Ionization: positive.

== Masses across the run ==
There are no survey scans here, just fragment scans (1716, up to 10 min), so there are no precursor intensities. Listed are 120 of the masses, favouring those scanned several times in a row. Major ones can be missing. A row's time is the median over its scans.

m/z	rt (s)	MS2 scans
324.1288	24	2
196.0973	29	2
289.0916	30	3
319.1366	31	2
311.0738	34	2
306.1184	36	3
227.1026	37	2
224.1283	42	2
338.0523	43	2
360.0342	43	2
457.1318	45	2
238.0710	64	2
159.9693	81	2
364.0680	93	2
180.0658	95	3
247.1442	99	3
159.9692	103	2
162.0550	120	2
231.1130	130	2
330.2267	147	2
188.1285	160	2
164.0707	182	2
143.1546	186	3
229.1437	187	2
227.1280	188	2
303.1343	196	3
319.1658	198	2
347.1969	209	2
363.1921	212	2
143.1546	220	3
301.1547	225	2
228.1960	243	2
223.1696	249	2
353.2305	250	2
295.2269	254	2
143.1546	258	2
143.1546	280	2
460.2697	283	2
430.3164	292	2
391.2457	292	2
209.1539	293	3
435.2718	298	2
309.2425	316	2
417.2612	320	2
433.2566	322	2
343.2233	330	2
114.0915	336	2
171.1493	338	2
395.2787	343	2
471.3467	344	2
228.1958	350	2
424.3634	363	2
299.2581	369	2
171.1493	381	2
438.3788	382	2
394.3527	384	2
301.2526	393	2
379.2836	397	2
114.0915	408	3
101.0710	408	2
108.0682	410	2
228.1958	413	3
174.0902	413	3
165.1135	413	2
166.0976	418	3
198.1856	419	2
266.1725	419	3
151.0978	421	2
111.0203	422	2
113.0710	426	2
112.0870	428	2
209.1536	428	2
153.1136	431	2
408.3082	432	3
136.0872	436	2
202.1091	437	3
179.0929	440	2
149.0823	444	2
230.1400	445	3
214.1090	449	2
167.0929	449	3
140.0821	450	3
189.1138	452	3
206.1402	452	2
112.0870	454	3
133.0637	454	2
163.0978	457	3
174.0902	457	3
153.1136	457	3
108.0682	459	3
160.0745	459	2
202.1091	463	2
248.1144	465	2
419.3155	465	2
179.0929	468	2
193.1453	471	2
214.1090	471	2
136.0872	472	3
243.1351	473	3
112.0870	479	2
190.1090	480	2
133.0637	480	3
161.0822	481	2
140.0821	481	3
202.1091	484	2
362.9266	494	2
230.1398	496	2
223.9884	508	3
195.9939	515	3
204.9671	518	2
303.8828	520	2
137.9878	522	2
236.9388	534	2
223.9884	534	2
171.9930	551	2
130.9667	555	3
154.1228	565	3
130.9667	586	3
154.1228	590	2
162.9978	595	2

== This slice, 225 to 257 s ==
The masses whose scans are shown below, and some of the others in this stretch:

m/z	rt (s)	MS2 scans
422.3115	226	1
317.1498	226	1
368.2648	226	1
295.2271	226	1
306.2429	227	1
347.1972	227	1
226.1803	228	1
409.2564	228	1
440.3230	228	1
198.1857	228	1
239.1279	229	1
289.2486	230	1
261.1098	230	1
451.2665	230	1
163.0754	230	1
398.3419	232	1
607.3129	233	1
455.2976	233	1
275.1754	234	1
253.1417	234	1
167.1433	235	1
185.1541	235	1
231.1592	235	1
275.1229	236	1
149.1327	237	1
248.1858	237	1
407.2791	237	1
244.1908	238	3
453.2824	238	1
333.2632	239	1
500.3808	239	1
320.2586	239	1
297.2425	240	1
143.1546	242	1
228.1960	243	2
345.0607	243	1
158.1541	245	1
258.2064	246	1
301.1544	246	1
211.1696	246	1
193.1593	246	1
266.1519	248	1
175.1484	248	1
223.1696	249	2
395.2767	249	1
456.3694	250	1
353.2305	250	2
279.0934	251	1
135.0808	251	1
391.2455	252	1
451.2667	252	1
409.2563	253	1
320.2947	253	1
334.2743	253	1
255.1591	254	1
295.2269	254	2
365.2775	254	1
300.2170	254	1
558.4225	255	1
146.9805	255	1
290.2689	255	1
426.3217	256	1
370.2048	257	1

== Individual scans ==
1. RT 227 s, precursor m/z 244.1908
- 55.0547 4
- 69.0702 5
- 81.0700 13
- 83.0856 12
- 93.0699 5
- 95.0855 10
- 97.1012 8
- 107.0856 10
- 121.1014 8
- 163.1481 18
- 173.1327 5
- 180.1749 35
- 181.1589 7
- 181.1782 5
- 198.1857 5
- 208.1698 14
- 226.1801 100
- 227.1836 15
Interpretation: C13H26NO3+; most likely C13H25NO3 as [M+H]+. No structure assigned. (p = 0.98).
Peak formulas, by exact mass:
55.0547: C4H7+ (C9H19NO3 lost)
69.0702: C5H9+ (C8H17NO3 lost)
81.0700: C6H9+ (C7H17NO3 lost)
83.0856: C6H11+ (C7H15NO3 lost)
93.0699: C7H9+
95.0855: C7H11+ (C6H15NO3 lost)
97.1012: C7H13+ (C6H13NO3 lost)
107.0856: C8H11+
121.1014: C9H13+
163.1481: C12H19+
173.1327: C13H17+
180.1749: C12H22N+ (CH2O2 + H2O lost)
181.1589: C12H21O+ (CH5NO2 lost)
198.1857: C12H24NO+ (CH2O2 lost)
208.1698: C13H22NO+ (2 H2O lost)
226.1801: C13H24NO2+ (H2O lost)
Possible structures for C13H25NO3 [M+H]+ (probability):
21% 13-amino-13-oxotridecanoic acid, NC(=O)CCCCCCCCCCCC(=O)O (in silico)
79% not listed

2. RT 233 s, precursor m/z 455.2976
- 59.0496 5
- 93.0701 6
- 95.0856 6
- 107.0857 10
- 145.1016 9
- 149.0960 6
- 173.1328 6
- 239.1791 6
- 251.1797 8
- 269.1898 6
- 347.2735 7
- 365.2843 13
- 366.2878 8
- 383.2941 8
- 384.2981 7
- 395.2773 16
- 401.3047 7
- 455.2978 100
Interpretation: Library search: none. Candidate ion formulas, none certain: C29H43O2S+, score 0.59. Assuming C29H43O2S+: assigned product ions: 395.2773 C27H39S+, 383.2941 C26H39O2+, 365.2843 C26H37O+, 347.2735 C26H35+, 269.1898 C19H25O+, 251.1797 C19H23+, 239.1791 C18H23+, 173.1328 C13H17+, 149.0960 C10H13O+, 145.1016 C11H13+, 107.0857 C8H11+, 95.0856 C7H11+, 93.0701 C7H9+, 59.0496 C3H7O+. Precursor loses C2H4O2 to 395.2773.

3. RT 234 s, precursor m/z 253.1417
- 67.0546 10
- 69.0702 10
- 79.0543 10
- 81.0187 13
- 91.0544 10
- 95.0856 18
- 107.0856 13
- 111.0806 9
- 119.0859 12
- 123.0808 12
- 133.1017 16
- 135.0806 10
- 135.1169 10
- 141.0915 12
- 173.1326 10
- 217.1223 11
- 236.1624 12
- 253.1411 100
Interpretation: Best ion formula, uncertain: C12H22NaO4+. This scan alone may not settle the call. (p = 0.81).
Peak formulas, by exact mass:
67.0546: C5H7+ (C7H15NaO4 lost)
69.0702: C5H9+ (C7H13NaO4 lost)
79.0543: C6H7+
91.0544: C7H7+
95.0856: C7H11+ (C5H11NaO4 lost)
107.0856: C8H11+
111.0806: C7H11O+ (C5H11NaO3 lost)
119.0859: C9H11+
123.0808: C8H11O+
133.1017: C10H13+
135.0806: C9H11O+
135.1169: C10H15+
141.0915: C8H13O2+ (C4H9NaO2 lost)
253.1411: C12H22NaO4+ precursor

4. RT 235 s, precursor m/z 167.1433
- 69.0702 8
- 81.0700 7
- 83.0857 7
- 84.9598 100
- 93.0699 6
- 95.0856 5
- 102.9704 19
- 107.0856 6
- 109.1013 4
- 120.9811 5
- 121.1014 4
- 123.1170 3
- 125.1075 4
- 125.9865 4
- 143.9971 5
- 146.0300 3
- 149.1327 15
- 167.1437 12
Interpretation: Ion formula C11H19O+; adduct and structure open. Some main peaks are unassigned, so the spectrum may be mixed.

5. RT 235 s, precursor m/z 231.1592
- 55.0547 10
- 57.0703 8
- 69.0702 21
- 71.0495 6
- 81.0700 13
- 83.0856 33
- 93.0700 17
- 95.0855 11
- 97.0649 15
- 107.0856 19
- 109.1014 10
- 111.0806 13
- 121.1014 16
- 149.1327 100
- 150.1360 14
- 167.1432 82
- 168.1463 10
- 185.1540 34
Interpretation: Ion formula C12H23O4+; adduct and structure open. (p = 1.00). Class: Fatty Acyls.
Peak formulas, by exact mass:
55.0547: C4H7+ (C8H16O4 lost)
57.0703: C4H9+ (C8H14O4 lost)
69.0702: C5H9+ (C7H14O4 lost)
71.0495: C4H7O+ (C8H16O3 lost)
81.0700: C6H9+ (C6H14O4 lost)
83.0856: C6H11+ (C6H12O4 lost)
93.0700: C7H9+
95.0855: C7H11+ (C5H12O4 lost)
97.0649: C6H9O+ (C6H14O3 lost)
107.0856: C8H11+
109.1014: C8H13+ (C4H10O4 lost)
111.0806: C7H11O+ (C5H12O3 lost)
121.1014: C9H13+
149.1327: C11H17+
167.1432: C11H19O+ (CH2O2 + H2O lost)
185.1540: C11H21O2+ (CH2O2 lost)

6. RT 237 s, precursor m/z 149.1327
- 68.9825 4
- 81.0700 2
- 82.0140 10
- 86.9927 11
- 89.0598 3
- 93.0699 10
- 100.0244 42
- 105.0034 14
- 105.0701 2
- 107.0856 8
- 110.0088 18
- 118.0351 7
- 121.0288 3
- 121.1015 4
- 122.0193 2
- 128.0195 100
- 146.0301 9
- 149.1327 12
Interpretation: Ion formula C11H17+; adduct and structure open. May be an in-source fragment. Some main peaks are unassigned, so the spectrum may be mixed.

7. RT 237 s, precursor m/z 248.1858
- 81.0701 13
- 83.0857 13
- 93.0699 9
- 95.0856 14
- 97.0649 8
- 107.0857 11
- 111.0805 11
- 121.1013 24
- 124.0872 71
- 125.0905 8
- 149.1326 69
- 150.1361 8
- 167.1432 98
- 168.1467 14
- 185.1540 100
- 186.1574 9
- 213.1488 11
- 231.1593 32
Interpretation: C12H26NO4+; most likely C12H22O4 as [M+NH4]+. No structure assigned. (p = 0.97).
Peak formulas, by exact mass:
81.0701: C6H9+
83.0857: C6H11+ (C6H15NO4 lost)
93.0699: C7H9+
95.0856: C7H11+
97.0649: C6H9O+
107.0857: C8H11+
111.0805: C7H11O+
121.1013: C9H13+
149.1326: C11H17+
167.1432: C11H19O+
185.1540: C11H21O2+ (CH5NO2 lost)
213.1488: C12H21O3+ (H2O + NH3 lost)
231.1593: C12H23O4+ (NH3 lost)

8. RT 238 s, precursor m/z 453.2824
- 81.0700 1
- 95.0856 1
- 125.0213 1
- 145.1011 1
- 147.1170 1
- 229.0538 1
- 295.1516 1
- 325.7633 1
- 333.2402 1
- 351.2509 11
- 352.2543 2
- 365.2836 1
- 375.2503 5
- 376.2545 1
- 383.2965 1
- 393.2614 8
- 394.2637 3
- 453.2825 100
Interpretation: C23H42NaO7+; most likely C23H42O7 as [M+Na]+. No structure assigned. (p = 0.96).
Peak formulas, by exact mass:
81.0700: C6H9+
95.0856: C7H11+
125.0213: C4H6NaO3+
145.1011: C11H13+
147.1170: C11H15+
295.1516: C14H24NaO5+ (C9H18O2 lost)
333.2402: C19H34NaO3+ (C4H8O4 lost)
351.2509: C19H36NaO4+ (C4H6O3 lost)
375.2503: C21H36NaO4+ (C2H6O3 lost)
393.2614: C21H38NaO5+ (C2H4O2 lost)
453.2825: C23H42NaO7+ precursor

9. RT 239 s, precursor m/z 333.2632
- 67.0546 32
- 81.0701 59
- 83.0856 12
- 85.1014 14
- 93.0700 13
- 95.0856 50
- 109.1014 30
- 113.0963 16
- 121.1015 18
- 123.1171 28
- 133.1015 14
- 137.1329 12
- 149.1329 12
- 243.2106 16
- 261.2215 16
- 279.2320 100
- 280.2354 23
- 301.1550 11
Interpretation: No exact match. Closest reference: FA 18:1;O2 ([M+H]+ 315.2530), shifted by +18.0106 (+H2O). That gives C18H37O5+. Suggests water added: a hydrated form, or a less dehydrated ion of the same compound. The scaffold is a hypothesis.
Peak formulas, by exact mass:
67.0546: C5H7+
81.0701: C6H9+
83.0856: C6H11+
85.1014: C6H13+
93.0700: C7H9+
95.0856: C7H11+
109.1014: C8H13+
113.0963: C7H13O+
121.1015: C9H13+
123.1171: C9H15+
133.1015: C10H13+
137.1329: C10H17+
149.1329: C11H17+
243.2106: C18H27+
261.2215: C18H29O+
279.2320: C18H31O2+ (3 H2O lost)

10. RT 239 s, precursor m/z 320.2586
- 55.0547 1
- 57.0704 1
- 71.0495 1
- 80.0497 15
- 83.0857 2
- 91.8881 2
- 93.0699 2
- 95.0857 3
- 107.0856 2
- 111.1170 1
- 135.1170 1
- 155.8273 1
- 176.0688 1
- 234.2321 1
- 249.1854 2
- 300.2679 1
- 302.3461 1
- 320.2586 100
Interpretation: Ion formula C20H34NO2+; adduct and structure open. (p = 0.99).
Peak formulas, by exact mass:
55.0547: C4H7+
57.0704: C4H9+
71.0495: C4H7O+
80.0497: C5H6N+
83.0857: C6H11+
93.0699: C7H9+
95.0857: C7H11+
107.0856: C8H11+
111.1170: C8H15+
135.1170: C10H15+ (C10H19NO2 lost)
249.1854: C16H25O2+ (C4H9N lost)
320.2586: C20H34NO2+ precursor

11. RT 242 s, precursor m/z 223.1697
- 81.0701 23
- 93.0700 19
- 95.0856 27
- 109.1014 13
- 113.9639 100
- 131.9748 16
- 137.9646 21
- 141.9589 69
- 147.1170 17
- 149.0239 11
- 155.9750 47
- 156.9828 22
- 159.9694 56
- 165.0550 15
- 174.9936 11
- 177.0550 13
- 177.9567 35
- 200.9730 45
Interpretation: Best ion formula, uncertain: C14H23O2+. Some main peaks are unassigned, so the spectrum may be mixed.

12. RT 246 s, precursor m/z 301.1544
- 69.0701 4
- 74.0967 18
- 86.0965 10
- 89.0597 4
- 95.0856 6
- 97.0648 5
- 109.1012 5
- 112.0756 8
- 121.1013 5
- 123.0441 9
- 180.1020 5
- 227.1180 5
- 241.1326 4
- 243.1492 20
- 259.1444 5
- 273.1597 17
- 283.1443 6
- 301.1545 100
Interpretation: Ion formula C17H21N2O3+; adduct and structure open. (p = 0.92).
Peak formulas, by exact mass:
69.0701: C5H9+
74.0967: C4H12N+
86.0965: C5H12N+
95.0856: C7H11+
97.0648: C6H9O+
109.1012: C8H13+ (C9H8N2O3 lost)
112.0756: C6H10NO+ (C11H11NO2 lost)
121.1013: C9H13+ (C8H8N2O3 lost)
123.0441: C7H7O2+ (C10H14N2O lost)
180.1020: C10H14NO2+ (C7H7NO lost)
227.1180: C14H15N2O+ (C3H6O2 lost)
243.1492: C15H19N2O+ (C2H2O2 lost)
259.1444: C15H19N2O2+ (C2H2O lost)
273.1597: C16H21N2O2+ (CO lost)
283.1443: C17H19N2O2+ (H2O lost)
301.1545: C17H21N2O3+ precursor

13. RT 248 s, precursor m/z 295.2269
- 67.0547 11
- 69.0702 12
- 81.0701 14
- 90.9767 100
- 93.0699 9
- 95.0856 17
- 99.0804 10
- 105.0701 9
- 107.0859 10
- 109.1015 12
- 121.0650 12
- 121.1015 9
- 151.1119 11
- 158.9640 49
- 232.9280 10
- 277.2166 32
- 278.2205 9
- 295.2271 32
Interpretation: C18H31O3+; most likely C18H30O3 as [M+H]+. No structure assigned.

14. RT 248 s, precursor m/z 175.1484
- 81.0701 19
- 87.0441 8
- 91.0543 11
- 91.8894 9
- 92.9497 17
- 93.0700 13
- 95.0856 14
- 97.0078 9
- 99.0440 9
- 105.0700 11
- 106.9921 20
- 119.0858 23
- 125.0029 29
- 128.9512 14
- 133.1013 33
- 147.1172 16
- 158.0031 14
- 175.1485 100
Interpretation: Ion formula C13H19+; adduct and structure open. May be an in-source fragment.

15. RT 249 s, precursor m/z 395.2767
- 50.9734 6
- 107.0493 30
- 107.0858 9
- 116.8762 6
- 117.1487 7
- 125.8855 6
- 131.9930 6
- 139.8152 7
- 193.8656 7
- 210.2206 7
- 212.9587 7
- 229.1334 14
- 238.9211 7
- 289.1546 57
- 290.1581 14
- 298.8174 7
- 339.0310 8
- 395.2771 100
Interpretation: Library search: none. No formula scored well. Low-mass fragments fit 107.0858 C8H11+, 107.0493 C7H7O+.

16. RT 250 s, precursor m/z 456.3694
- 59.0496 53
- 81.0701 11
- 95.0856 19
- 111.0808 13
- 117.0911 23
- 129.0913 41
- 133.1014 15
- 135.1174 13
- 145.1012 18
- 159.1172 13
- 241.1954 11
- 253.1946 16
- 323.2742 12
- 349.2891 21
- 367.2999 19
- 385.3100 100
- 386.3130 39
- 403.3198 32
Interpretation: [M+NH4]+ of C26H46O5; a weak lead is CC(O)C(O)CCC(C)C1CCC2C3C(O)CC4CC(O)CCC4(C)C3CC(O)C12C or something close to it. (p = 0.52). Class: Steroids and steroid derivatives.
Peak formulas, by exact mass:
59.0496: C3H7O+
81.0701: C6H9+
95.0856: C7H11+
111.0808: C7H11O+
117.0911: C6H13O2+
129.0913: C7H13O2+
133.1014: C10H13+
135.1174: C10H15+
145.1012: C11H13+
159.1172: C12H15+
241.1954: C18H25+
323.2742: C24H35+
367.2999: C26H39O+
385.3100: C26H41O2+
Possible structures for C26H46O5 [M+NH4]+ (probability):
22% CC(O)C(O)CCC(C)C1CCC2C3C(O)CC4CC(O)CCC4(C)C3CC(O)C12C
13% CC(CCC(O)CCO)C1CCC2C3C(O)CC4CC(O)CCC4(C)C3CC(O)C12C
65% not listed

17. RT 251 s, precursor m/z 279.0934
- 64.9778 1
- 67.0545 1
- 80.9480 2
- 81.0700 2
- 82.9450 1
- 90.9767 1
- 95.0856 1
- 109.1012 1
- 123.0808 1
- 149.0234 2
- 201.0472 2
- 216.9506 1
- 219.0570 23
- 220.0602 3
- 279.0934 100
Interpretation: Best ion formula, uncertain: C18H16OP+.

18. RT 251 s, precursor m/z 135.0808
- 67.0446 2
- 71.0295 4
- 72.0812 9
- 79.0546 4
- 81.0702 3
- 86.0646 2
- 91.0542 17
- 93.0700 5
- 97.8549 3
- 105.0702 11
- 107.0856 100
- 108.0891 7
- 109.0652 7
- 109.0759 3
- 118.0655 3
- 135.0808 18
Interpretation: Ion formula C9H11O+; adduct and structure open. (p = 1.00). Class: Benzene and substituted derivatives.
Peak formulas, by exact mass:
79.0546: C6H7+ (C3H4O lost)
91.0542: C7H7+ (C2H4O lost)
93.0700: C7H9+ (C2H2O lost)
105.0702: C8H9+ (CH2O lost)
107.0856: C8H11+ (CO lost)
109.0652: C7H9O+ (C2H2 lost)
135.0808: C9H11O+ precursor

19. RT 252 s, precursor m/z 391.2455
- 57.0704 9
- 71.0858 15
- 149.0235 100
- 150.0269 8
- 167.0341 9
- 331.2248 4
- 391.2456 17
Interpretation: C21H36NaO5+; most likely C21H36O5 as [M+Na]+. No structure assigned. This scan alone may not settle the call. (p = 0.86).
Peak formulas, by exact mass:
57.0704: C4H9+
71.0858: C5H11+
149.0235: C8H5O3+
167.0341: C8H7O4+
391.2456: C21H36NaO5+ precursor
Possible structures for C21H36O5 [M+Na]+ (probability):
8% 1,2r-diacetoxy-4r-hydroxy-n-heptadeca-16-yne, C#CCCCCCCCCCCCC(O)CC(COC(C)=O)OC(C)=O
8% [(2R,4R)-2-acetyloxy-1-hydroxyheptadec-16-yn-4-yl] acetate, C#CCCCCCCCCCCCC(CC(CO)OC(C)=O)OC(C)=O
3% 1,4r-diacetoxy-2r-hydroxy-n-heptadec-16-yne, C#CCCCCCCCCCCCC(CC(O)COC(C)=O)OC(C)=O
81% not listed

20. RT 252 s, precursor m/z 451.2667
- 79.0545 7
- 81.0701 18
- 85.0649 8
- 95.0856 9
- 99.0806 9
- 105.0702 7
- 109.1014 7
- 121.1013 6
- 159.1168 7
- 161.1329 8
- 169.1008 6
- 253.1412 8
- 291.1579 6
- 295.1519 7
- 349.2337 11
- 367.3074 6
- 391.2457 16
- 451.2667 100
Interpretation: Best ion formula, uncertain: C23H40NaO7+. (p = 0.58).
Peak formulas, by exact mass:
79.0545: C6H7+
81.0701: C6H9+
85.0649: C5H9O+
95.0856: C7H11+
99.0806: C6H11O+
105.0702: C8H9+
109.1014: C8H13+
121.1013: C9H13+
159.1168: C12H15+
161.1329: C12H17+
169.1008: C13H13+
253.1412: C12H22NaO4+ (C11H18O3 lost)
291.1579: C15H24NaO4+ (C8H16O3 lost)
295.1519: C14H24NaO5+ (C9H16O2 lost)
391.2457: C21H36NaO5+ (C2H4O2 lost)
451.2667: C23H40NaO7+ precursor

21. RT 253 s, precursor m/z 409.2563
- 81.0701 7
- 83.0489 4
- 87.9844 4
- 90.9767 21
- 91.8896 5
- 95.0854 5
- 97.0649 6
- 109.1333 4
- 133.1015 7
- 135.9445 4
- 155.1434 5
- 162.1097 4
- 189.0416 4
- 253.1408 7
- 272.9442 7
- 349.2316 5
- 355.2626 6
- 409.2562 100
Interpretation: Best ion formula, uncertain: C21H38NaO6+. This scan alone may not settle the call.

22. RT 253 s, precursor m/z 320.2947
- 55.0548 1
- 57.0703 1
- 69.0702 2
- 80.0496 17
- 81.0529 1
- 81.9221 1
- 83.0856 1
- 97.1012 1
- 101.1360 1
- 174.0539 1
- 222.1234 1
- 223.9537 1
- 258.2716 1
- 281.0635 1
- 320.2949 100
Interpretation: C21H38NO+; most likely C21H38NO as [M]+. No structure assigned. (p = 0.84).
Peak formulas, by exact mass:
55.0548: C4H7+
57.0703: C4H9+
69.0702: C5H9+
80.0496: C5H6N+
83.0856: C6H11+
97.1012: C7H13+
320.2949: C21H38NO+ precursor
Possible structures for C21H38NO [M]+ (probability):
16% 16-pyridin-1-ium-1-ylhexadecan-1-ol, OCCCCCCCCCCCCCCCC[n+]1ccccc1
84% not listed

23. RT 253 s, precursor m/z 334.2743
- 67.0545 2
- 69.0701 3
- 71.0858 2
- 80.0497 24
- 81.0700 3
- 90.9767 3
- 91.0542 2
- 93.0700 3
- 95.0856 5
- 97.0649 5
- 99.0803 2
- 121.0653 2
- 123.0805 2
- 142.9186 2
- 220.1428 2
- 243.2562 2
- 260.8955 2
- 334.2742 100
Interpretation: [M]+ of C21H36NO2; a weak lead is 16-pyridin-1-ium-1-ylhexadecanoic acid, O=C(O)CCCCCCCCCCCCCCC[n+]1ccccc1 or something close to it. (p = 0.65).
Peak formulas, by exact mass:
67.0545: C5H7+
69.0701: C5H9+
71.0858: C5H11+
80.0497: C5H6N+
81.0700: C6H9+
91.0542: C7H7+
93.0700: C7H9+
95.0856: C7H11+
97.0649: C6H9O+
99.0803: C6H11O+
121.0653: C8H9O+
123.0805: C8H11O+
334.2742: C21H36NO2+ precursor

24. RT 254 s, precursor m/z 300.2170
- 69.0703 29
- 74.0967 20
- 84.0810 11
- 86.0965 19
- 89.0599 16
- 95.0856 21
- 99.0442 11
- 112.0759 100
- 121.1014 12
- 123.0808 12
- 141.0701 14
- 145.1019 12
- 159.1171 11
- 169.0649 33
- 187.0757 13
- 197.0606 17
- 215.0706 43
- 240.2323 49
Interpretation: Best ion formula, uncertain: C16H30NO4+. (p = 0.74).
Peak formulas, by exact mass:
69.0703: C5H9+
95.0856: C7H11+
99.0442: C5H7O2+
121.1014: C9H13+ (C7H17NO4 lost)
123.0808: C8H11O+ (C8H19NO3 lost)
141.0701: C11H9+
145.1019: C11H13+
159.1171: C12H15+

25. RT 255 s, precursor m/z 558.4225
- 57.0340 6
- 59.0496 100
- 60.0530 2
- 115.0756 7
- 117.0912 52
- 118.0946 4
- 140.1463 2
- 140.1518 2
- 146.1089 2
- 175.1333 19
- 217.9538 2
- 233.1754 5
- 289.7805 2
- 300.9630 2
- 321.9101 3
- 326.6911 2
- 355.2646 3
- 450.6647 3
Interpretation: PPG (9), CC(O)COC(C)COC(C)COC(C)COC(C)COC(C)COC(C)COC(C)COC(C)CO; C27H56O10, [M+NH4]+. No standard was run. (p = 0.96). Class: Organooxygen compounds.
Peak formulas, by exact mass:
57.0340: C3H5O+
59.0496: C3H7O+
115.0756: C6H11O2+
117.0912: C6H13O2+
175.1333: C9H19O3+
233.1754: C12H25O4+
Possible structures for C27H56O10 [M+NH4]+ (probability):
96% PPG (9), CC(O)COC(C)COC(C)COC(C)COC(C)COC(C)COC(C)COC(C)COC(C)CO
4% not listed

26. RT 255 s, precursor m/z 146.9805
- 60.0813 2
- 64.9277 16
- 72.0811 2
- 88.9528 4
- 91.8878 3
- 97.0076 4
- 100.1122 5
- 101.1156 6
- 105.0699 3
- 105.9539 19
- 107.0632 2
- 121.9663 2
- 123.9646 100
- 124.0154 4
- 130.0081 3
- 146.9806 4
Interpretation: Reads as inorganic or metal-containing ion. (p = 0.80)

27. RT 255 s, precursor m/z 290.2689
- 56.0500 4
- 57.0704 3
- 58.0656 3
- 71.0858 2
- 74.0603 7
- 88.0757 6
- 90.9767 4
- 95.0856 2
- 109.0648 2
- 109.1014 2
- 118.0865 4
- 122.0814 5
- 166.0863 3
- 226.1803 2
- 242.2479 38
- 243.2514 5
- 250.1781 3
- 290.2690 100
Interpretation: C16H36NO3+; most likely C16H35NO3 as [M+H]+. No structure assigned. (p = 0.87). Class: Organonitrogen compounds.
Peak formulas, by exact mass:
56.0500: C3H6N+
57.0704: C4H9+
58.0656: C3H8N+
71.0858: C5H11+
74.0603: C3H8NO+
88.0757: C4H10NO+
95.0856: C7H11+
109.0648: C7H9O+
109.1014: C8H13+
118.0865: C5H12NO2+ (C11H24O lost)
122.0814: C4H12NO3+ (C12H24 lost)
242.2479: C15H32NO+ (CH4O2 lost)
290.2690: C16H36NO3+ precursor
Possible structures for C16H35NO3 [M+H]+ (probability):
49% N,N-bis(2-hydroxyethyl)dodecan-1-amine oxide, CCCCCCCCCCCC[N+]([O-])(CCO)CCO
51% not listed

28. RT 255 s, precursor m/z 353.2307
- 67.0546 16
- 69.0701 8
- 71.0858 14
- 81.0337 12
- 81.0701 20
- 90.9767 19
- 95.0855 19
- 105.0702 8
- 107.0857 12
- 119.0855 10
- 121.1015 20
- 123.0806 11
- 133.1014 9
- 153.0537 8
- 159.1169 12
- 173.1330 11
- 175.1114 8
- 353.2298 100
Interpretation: Best ion formula, uncertain: C18H34NaO5+. This scan alone may not settle the call. (p = 0.71).
Peak formulas, by exact mass:
67.0546: C5H7+
69.0701: C5H9+
71.0858: C5H11+
81.0337: C5H5O+
81.0701: C6H9+
95.0855: C7H11+
105.0702: C8H9+
107.0857: C8H11+
119.0855: C9H11+
121.1015: C9H13+
123.0806: C8H11O+
133.1014: C10H13+
159.1169: C12H15+
173.1330: C13H17+
175.1114: C12H15O+
353.2298: C18H34NaO5+ precursor

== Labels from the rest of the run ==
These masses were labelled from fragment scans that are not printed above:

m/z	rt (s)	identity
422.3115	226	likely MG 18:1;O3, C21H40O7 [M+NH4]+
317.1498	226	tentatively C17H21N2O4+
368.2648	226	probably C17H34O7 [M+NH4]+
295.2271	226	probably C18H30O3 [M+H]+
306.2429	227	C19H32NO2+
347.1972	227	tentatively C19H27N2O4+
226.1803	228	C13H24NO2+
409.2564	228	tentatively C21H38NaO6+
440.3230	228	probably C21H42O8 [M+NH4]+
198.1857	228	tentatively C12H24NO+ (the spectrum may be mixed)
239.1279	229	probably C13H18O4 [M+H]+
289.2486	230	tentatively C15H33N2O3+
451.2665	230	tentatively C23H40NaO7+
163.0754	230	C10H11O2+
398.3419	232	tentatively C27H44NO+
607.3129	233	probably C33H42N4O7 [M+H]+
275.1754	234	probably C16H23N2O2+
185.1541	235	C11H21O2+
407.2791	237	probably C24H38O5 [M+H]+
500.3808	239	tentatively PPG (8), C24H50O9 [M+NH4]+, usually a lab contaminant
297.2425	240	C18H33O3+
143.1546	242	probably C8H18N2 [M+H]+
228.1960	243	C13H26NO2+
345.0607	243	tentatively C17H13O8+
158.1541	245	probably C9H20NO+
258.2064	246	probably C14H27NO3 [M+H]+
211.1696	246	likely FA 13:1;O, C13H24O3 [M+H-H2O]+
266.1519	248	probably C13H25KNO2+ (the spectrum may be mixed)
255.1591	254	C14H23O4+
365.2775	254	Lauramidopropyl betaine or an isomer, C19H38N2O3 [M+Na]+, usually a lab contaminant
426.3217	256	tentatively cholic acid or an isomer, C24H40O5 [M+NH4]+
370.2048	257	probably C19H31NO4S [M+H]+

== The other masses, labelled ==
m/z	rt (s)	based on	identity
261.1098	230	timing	probably [M+Na]+ of the molecule that gives 239.1279 (C13H18O4)
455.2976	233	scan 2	unknown
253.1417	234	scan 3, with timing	probably [M+Na]+ of the molecule that gives 248.1858 (C12H22O4)
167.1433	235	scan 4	probably C11H19O+ (the spectrum may be mixed)
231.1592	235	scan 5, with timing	probably [M+H]+ of the molecule that gives 248.1858 (C12H22O4)
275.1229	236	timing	probably [M+2Na-H]+ of the molecule that gives 248.1858 (C12H22O4)
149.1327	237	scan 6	probably C11H17+ (the spectrum may be mixed)
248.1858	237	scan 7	probably C12H22O4 [M+NH4]+
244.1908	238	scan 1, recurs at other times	probably C13H25NO3 [M+H]+ (perhaps background, or a peak's tail)
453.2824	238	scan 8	probably C23H42O7 [M+Na]+
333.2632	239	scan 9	C18H37O5+
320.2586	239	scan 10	C20H34NO2+
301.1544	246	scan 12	C17H21N2O3+
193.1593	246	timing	probably [M+H-2H2O]+ of the molecule that gives 211.1696 (likely FA 13:1;O)
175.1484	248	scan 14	probably C13H19+
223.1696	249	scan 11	tentatively C14H23O2+ (the spectrum may be mixed)
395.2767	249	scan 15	unknown
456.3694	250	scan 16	tentatively CC(O)C(O)CCC(C)C1CCC2C3C(O)CC4CC(O)CCC4(C)C3CC(O)C12C or an isomer, C26H46O5 [M+NH4]+
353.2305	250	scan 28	tentatively C18H34NaO5+
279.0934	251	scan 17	tentatively C18H16OP+
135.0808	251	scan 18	C9H11O+
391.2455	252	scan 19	probably C21H36O5 [M+Na]+
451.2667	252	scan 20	tentatively C23H40NaO7+
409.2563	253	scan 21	tentatively C21H38NaO6+
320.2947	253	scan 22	probably C21H38NO [M]+
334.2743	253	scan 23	tentatively 16-pyridin-1-ium-1-ylhexadecanoic acid or an isomer, C21H36NO2 [M]+
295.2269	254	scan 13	probably C18H30O3 [M+H]+
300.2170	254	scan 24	tentatively C16H30NO4+
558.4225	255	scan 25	PPG (9), C27H56O10 [M+NH4]+, usually a lab contaminant
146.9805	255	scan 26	probably an inorganic or metal-containing ion
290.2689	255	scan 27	probably C16H35NO3 [M+H]+

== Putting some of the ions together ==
- At 229 s, 2 masses probably come from one molecule, C13H18O4: 239.1279 [M+H]+ and 261.1098 [M+Na]+.
- At 237 s, 4 masses probably come from one molecule, C12H22O4: 248.1858 [M+NH4]+, 231.1592 [M+H]+, 253.1417 [M+Na]+ and 275.1229 [M+2Na-H]+.
- At 246 s, 2 masses probably come from one molecule, likely FA 13:1;O (C13H24O3): 211.1696 [M+H-H2O]+ and 193.1593 [M+H-2H2O]+.